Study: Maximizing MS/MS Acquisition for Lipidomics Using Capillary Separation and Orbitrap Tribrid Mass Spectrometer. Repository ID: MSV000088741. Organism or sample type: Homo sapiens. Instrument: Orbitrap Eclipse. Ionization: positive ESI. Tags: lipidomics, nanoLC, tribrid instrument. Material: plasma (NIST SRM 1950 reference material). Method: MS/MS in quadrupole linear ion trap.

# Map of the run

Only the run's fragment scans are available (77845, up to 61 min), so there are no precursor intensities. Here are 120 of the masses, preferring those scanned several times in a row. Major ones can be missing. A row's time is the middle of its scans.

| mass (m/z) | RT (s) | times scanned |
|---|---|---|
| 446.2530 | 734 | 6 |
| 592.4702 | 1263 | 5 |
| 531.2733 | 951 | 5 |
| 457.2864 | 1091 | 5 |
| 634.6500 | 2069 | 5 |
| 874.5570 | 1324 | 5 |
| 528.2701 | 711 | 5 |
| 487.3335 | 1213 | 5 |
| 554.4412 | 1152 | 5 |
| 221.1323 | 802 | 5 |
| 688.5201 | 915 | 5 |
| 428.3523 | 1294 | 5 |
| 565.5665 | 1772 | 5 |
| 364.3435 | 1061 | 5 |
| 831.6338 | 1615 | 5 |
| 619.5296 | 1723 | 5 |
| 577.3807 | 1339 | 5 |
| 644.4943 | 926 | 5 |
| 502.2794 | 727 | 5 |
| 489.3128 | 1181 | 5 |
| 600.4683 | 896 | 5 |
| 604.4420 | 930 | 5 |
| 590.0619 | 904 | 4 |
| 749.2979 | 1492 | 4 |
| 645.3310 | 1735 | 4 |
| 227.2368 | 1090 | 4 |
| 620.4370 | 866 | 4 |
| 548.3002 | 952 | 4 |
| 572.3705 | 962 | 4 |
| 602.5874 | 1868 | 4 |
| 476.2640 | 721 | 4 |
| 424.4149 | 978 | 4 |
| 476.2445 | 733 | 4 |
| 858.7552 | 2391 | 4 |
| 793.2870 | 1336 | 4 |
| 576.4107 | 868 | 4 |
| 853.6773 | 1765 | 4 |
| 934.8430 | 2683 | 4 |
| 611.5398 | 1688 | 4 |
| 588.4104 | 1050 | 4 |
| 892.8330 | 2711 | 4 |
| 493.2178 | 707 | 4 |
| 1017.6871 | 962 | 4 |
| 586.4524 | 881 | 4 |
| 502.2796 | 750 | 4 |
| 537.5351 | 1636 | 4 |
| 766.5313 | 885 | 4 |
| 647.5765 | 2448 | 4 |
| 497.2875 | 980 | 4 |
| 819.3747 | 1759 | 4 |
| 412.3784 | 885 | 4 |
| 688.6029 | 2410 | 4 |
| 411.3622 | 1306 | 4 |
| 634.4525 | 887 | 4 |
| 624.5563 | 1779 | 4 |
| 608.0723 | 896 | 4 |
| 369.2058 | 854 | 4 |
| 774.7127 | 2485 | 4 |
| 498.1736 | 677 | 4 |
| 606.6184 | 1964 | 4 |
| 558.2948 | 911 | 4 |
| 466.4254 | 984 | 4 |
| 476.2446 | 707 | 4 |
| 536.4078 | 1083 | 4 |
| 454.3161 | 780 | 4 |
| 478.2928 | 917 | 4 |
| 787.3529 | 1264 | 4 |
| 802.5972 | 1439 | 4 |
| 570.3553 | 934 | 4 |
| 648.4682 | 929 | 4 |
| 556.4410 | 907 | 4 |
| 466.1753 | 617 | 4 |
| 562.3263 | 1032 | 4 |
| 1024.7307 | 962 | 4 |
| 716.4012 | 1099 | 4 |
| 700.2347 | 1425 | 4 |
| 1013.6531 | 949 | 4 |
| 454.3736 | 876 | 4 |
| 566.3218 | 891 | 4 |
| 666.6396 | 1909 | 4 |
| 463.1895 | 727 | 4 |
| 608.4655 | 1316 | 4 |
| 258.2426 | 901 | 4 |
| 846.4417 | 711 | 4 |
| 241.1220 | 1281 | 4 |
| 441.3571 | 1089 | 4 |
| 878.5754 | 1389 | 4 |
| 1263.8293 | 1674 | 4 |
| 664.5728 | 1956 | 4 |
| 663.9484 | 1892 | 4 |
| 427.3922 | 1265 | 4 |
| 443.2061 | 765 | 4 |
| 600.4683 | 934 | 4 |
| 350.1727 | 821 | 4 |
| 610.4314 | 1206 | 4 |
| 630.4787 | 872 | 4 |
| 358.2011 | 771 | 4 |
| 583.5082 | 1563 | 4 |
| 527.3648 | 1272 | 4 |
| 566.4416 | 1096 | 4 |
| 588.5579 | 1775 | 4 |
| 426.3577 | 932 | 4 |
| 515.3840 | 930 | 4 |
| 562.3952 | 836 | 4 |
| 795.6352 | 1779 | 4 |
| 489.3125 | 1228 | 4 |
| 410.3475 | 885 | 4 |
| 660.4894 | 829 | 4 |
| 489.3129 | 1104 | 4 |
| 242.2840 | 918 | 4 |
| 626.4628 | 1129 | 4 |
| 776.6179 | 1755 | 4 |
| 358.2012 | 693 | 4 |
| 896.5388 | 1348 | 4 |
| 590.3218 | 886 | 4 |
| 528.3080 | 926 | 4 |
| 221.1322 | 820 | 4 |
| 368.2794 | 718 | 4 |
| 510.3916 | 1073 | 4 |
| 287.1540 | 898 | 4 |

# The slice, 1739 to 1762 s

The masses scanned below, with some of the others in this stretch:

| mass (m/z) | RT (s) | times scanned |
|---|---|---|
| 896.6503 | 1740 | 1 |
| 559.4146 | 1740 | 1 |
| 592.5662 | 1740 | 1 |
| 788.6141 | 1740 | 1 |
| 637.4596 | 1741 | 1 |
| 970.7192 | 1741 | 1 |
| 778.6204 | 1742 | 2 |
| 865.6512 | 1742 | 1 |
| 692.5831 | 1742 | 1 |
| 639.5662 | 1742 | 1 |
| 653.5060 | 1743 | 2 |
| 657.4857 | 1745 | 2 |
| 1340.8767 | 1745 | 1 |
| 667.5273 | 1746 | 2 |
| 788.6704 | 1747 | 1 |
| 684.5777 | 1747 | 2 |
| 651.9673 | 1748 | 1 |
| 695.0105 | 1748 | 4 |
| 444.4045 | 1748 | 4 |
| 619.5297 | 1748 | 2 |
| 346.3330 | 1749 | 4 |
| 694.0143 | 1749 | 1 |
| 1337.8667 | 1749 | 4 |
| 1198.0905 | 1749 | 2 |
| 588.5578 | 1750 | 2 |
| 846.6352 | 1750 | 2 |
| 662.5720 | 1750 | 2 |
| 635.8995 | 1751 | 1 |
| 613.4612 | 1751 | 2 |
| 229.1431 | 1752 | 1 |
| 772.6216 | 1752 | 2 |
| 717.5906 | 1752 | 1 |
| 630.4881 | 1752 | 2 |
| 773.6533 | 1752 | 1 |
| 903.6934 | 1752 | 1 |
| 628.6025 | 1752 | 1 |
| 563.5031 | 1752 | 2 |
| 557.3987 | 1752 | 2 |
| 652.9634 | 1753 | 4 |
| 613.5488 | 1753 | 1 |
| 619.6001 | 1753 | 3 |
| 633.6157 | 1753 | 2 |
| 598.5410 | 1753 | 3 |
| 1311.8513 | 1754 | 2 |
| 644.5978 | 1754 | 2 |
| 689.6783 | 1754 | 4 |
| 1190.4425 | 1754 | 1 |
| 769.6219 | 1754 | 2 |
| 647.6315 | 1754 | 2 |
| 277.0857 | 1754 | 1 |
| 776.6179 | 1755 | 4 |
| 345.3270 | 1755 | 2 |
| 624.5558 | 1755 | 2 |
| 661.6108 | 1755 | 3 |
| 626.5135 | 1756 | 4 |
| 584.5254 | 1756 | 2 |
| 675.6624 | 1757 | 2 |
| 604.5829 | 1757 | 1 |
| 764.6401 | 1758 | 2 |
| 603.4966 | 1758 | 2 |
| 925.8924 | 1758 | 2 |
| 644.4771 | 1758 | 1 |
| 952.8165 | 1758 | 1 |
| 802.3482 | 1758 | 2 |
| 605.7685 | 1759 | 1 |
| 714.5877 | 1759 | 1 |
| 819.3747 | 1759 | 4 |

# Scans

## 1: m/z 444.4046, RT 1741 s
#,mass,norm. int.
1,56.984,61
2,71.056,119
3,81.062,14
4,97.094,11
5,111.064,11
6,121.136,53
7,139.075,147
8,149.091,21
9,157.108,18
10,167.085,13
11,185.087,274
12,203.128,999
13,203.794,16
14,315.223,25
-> The ion is C26H54NO4+. Estimated probability 0.90.
Candidates for C26H50O4 [M+NH4]+, with the chance of each: 0.29 Dioctyl sebacate, CCCCCCCCOC(=O)CCCCCCCCC(=O)OCCCCCCCC | 0.12 10-O-octan-2-yl 1-O-octyl decanedioate, CCCCCCCCOC(=O)CCCCCCCCC(=O)OC(C)CCCCCC | 0.06 10-O-decan-2-yl 1-O-hexyl decanedioate, CCCCCCCCC(C)OC(=O)CCCCCCCCC(=O)OCCCCCC | 0.05 1-O-decyl 10-O-(4-methylpentan-2-yl) decanedioate, CCCCCCCCCCOC(=O)CCCCCCCCC(=O)OC(C)CC(C)C | 0.05 dioctan-2-yl decanedioate, CCCCCCC(C)OC(=O)CCCCCCCCC(=O)OC(C)CCCCCC | 0.43 something else
Fragment ions: 139.075: C8H11O2+ | 203.128: C10H19O4+

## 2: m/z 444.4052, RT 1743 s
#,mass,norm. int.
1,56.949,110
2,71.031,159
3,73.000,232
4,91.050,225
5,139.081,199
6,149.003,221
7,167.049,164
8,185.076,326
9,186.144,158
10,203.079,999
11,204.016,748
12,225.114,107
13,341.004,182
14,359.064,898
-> Ion formula probably C26H54NO4+. This scan alone may not settle the call. Some main peaks are unassigned, so the spectrum may be mixed.

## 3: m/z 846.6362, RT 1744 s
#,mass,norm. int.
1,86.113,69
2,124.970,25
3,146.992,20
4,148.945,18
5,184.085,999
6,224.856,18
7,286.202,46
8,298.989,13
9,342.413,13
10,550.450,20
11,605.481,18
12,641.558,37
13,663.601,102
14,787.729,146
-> Likely the lipid PC O-40:4 (C48H90NO7P, [M+Na]+). This ion alone may not settle the call. Estimated probability 0.82.

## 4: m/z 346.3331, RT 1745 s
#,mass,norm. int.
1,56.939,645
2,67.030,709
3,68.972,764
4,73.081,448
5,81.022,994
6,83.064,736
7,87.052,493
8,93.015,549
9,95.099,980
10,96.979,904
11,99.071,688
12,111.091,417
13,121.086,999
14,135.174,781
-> Formula: undetermined. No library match.

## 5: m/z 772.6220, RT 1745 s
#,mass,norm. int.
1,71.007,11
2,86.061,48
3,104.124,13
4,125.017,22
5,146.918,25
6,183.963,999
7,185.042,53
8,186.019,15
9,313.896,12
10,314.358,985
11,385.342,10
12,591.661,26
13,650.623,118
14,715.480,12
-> A weak lead: PC 36:0, C44H88NO8P, [M+H-H2O]+.

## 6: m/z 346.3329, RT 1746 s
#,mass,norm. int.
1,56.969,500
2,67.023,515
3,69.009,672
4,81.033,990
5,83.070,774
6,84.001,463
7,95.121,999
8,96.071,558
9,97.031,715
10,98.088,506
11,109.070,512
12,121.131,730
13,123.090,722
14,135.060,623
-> Formula: undetermined. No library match.

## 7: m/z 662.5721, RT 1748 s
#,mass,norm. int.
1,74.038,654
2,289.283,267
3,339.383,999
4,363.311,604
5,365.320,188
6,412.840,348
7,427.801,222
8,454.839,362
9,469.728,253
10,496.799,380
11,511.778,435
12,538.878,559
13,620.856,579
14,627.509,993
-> Ion formula probably C41H76NO5+. Some main peaks are unassigned, so the spectrum may be mixed.

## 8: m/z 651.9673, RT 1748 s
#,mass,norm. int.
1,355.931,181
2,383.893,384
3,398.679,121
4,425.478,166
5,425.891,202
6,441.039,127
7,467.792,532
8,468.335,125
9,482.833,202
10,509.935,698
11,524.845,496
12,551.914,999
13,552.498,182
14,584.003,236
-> Likely inorganic or metal-containing ion. Estimated probability 0.65.

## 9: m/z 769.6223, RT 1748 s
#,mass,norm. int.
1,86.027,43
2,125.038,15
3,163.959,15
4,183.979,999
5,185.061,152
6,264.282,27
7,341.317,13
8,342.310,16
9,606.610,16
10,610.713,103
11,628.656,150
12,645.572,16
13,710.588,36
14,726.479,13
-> A weak lead: SM 39:3;O2, C44H85N2O6P, [M+H]+. This scan alone may not settle the call. Estimated probability 0.69.

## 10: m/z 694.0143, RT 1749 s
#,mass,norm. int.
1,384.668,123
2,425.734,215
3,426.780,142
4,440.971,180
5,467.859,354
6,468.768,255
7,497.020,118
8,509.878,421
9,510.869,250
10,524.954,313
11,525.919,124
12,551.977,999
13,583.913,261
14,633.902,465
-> Likely inorganic or metal-containing ion. Estimated probability 0.65.

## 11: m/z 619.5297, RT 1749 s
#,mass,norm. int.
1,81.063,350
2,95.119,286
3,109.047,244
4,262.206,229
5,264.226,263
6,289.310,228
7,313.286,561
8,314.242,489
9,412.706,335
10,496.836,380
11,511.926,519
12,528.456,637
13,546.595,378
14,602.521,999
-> Ion formula probably C39H71O5+. This scan alone may not settle the call. Some main peaks are unassigned, so the spectrum may be mixed.

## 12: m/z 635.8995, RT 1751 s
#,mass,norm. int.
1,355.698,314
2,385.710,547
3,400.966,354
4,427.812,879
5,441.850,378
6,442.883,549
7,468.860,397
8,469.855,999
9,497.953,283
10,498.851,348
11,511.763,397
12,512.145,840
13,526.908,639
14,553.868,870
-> Likely inorganic or metal-containing ion. Estimated probability 0.65.

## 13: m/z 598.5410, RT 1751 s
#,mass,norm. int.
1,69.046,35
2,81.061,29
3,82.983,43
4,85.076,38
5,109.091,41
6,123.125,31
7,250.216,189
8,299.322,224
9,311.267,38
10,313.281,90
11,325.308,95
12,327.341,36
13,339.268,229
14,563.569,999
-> Ion formula probably C36H72NO5+. This scan alone may not settle the call. Some main peaks are unassigned, so the spectrum may be mixed.

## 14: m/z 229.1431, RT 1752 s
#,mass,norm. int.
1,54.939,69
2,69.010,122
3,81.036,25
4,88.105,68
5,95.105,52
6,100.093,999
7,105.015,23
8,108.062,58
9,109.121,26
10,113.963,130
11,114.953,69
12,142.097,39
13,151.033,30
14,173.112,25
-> Ion formula probably C12H21O4+. This scan alone may not settle the call. Some main peaks are unassigned, so the spectrum may be mixed.

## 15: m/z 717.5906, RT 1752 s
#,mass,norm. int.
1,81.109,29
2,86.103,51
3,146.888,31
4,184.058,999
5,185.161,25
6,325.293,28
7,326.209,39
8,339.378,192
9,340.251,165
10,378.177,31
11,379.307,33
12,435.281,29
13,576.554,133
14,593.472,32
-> The ion is C40H82N2O6P+. This scan alone may not settle the call. Some main peaks are unassigned, so the spectrum may be mixed.

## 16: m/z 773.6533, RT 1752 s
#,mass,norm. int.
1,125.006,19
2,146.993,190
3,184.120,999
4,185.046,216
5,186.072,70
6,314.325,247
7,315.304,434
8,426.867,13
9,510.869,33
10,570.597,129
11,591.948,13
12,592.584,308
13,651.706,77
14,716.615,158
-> Likely the lipid SM 39:1;O2 (C44H89N2O6P, [M+H]+). Estimated probability 0.74.
Fragment ions: 315.304: C23H39+ | 570.597: C40H76N+

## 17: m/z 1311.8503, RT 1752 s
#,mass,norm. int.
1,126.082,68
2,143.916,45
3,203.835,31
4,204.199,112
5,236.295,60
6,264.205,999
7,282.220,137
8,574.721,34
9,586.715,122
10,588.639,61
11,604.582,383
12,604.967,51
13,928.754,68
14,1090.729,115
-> The ion is C66H123N2O23+. This scan alone may not settle the call.

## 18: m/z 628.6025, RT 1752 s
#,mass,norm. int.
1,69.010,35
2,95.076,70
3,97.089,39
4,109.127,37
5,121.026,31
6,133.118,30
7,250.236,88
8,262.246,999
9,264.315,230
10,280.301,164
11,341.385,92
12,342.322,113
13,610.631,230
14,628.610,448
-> Ion formula probably C42H78NO2+. Some main peaks are unassigned, so the spectrum may be mixed.

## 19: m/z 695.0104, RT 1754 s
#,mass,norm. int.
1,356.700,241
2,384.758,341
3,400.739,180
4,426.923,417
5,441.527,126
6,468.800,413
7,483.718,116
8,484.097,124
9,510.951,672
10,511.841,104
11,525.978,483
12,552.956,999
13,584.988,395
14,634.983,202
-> Likely inorganic or metal-containing ion. Estimated probability 0.65.

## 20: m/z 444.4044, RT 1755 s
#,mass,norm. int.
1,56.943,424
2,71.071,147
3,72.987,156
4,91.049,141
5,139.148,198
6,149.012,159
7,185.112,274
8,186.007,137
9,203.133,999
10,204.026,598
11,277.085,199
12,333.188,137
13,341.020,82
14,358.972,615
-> Ion C26H54NO4+, likely [M+NH4]+ of C26H50O4; structure open. Some main peaks are unassigned, so the spectrum may be mixed.

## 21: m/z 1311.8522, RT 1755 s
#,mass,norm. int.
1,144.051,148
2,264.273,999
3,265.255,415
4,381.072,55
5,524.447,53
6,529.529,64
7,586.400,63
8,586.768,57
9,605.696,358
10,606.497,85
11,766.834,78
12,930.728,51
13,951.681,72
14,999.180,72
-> Ion formula probably C66H123N2O23+. Some main peaks are unassigned, so the spectrum may be mixed.

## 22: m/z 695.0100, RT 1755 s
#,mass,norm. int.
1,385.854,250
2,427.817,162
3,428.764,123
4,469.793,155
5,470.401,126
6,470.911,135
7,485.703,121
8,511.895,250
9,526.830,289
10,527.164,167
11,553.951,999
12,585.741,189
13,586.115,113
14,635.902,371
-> Likely inorganic or metal-containing ion. Estimated probability 0.65.

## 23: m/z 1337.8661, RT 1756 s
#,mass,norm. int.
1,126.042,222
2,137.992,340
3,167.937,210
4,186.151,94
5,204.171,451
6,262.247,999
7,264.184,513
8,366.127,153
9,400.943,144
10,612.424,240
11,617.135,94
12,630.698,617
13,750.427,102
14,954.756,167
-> Ion formula probably C68H125N2O23+. This scan alone may not settle the call. Some main peaks are unassigned, so the spectrum may be mixed.

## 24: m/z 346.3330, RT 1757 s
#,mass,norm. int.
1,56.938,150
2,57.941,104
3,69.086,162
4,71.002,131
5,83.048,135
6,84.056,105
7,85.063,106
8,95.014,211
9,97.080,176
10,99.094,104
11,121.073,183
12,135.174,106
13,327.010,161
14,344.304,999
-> Formula: undetermined. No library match.

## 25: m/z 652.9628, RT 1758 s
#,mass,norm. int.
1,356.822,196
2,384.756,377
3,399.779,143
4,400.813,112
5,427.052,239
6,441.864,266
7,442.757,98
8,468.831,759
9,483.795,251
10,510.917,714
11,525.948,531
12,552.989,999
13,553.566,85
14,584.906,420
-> Likely inorganic or metal-containing ion. Estimated probability 0.65.

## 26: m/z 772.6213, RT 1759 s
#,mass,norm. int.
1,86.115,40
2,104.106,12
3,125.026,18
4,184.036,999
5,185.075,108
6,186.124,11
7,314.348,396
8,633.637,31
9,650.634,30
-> A weak lead: PC O-36:2, C44H86NO7P, [M+H]+. Estimated probability 0.64.
Fragment ions: 184.036: C4H11NO5P+

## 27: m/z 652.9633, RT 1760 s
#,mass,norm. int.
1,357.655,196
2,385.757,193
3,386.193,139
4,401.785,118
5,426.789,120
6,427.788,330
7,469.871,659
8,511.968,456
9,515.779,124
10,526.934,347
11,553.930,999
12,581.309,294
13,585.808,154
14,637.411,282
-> Likely inorganic or metal-containing ion. Estimated probability 0.65.

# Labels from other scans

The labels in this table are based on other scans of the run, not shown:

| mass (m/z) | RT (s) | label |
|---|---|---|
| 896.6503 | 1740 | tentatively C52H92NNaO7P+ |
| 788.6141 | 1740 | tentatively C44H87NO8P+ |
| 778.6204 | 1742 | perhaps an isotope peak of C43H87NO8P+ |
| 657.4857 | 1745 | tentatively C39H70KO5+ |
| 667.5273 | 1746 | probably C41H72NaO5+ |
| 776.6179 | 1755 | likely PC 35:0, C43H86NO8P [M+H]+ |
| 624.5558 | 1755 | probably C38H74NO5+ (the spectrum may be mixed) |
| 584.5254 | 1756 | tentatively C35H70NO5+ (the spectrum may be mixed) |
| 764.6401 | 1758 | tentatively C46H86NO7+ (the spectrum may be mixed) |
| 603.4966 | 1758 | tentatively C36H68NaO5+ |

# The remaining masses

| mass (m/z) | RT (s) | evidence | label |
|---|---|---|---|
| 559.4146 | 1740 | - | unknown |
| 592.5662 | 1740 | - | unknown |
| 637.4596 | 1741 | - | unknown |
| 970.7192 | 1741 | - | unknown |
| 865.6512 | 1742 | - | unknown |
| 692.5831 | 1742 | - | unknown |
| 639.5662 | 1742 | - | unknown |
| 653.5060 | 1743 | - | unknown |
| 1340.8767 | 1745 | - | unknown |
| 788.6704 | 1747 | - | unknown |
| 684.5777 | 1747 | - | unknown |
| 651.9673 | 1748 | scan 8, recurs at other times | probably an inorganic or metal-containing ion (perhaps background, or a peak's tail) |
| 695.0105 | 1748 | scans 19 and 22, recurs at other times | probably an inorganic or metal-containing ion (perhaps background, or a peak's tail) |
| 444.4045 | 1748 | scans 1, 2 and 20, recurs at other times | probably C26H50O4 [M+NH4]+ (the spectrum may be mixed) (perhaps background, or a peak's tail) |
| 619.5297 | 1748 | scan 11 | tentatively C39H71O5+ (the spectrum may be mixed) |
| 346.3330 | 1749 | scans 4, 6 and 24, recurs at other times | unknown (perhaps background, or a peak's tail) |
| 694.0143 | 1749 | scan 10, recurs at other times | probably an inorganic or metal-containing ion (perhaps background, or a peak's tail) |
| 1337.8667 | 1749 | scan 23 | tentatively C68H125N2O23+ (the spectrum may be mixed) |
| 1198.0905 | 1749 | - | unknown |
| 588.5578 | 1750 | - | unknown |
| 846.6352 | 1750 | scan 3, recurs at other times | likely PC O-40:4, C48H90NO7P [M+Na]+ (perhaps background, or a peak's tail) |
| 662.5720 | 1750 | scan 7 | tentatively C41H76NO5+ (the spectrum may be mixed) |
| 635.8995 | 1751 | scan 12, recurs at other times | probably an inorganic or metal-containing ion (perhaps background, or a peak's tail) |
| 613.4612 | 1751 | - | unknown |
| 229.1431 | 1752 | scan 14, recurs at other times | tentatively C12H21O4+ (the spectrum may be mixed) (perhaps background, or a peak's tail) |
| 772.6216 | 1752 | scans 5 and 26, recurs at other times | tentatively PC 36:0, C44H88NO8P [M+H-H2O]+ (perhaps background, or a peak's tail) |
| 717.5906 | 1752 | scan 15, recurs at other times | probably C40H82N2O6P+ (the spectrum may be mixed) (perhaps background, or a peak's tail) |
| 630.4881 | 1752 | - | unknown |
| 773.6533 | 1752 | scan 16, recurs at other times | likely SM 39:1;O2, C44H89N2O6P [M+H]+ (perhaps background, or a peak's tail) |
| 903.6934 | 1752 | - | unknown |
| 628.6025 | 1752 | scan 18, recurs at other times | tentatively C42H78NO2+ (the spectrum may be mixed) (perhaps background, or a peak's tail) |
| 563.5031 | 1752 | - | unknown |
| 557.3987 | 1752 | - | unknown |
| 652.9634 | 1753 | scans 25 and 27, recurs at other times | probably an inorganic or metal-containing ion (perhaps background, or a peak's tail) |
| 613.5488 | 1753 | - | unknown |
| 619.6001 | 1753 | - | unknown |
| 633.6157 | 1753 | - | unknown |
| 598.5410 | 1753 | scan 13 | tentatively C36H72NO5+ (the spectrum may be mixed) |
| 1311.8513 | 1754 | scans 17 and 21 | probably C66H123N2O23+ |
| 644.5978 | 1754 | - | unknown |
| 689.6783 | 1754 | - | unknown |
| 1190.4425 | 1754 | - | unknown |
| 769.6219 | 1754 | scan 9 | tentatively SM 39:3;O2, C44H85N2O6P [M+H]+ |
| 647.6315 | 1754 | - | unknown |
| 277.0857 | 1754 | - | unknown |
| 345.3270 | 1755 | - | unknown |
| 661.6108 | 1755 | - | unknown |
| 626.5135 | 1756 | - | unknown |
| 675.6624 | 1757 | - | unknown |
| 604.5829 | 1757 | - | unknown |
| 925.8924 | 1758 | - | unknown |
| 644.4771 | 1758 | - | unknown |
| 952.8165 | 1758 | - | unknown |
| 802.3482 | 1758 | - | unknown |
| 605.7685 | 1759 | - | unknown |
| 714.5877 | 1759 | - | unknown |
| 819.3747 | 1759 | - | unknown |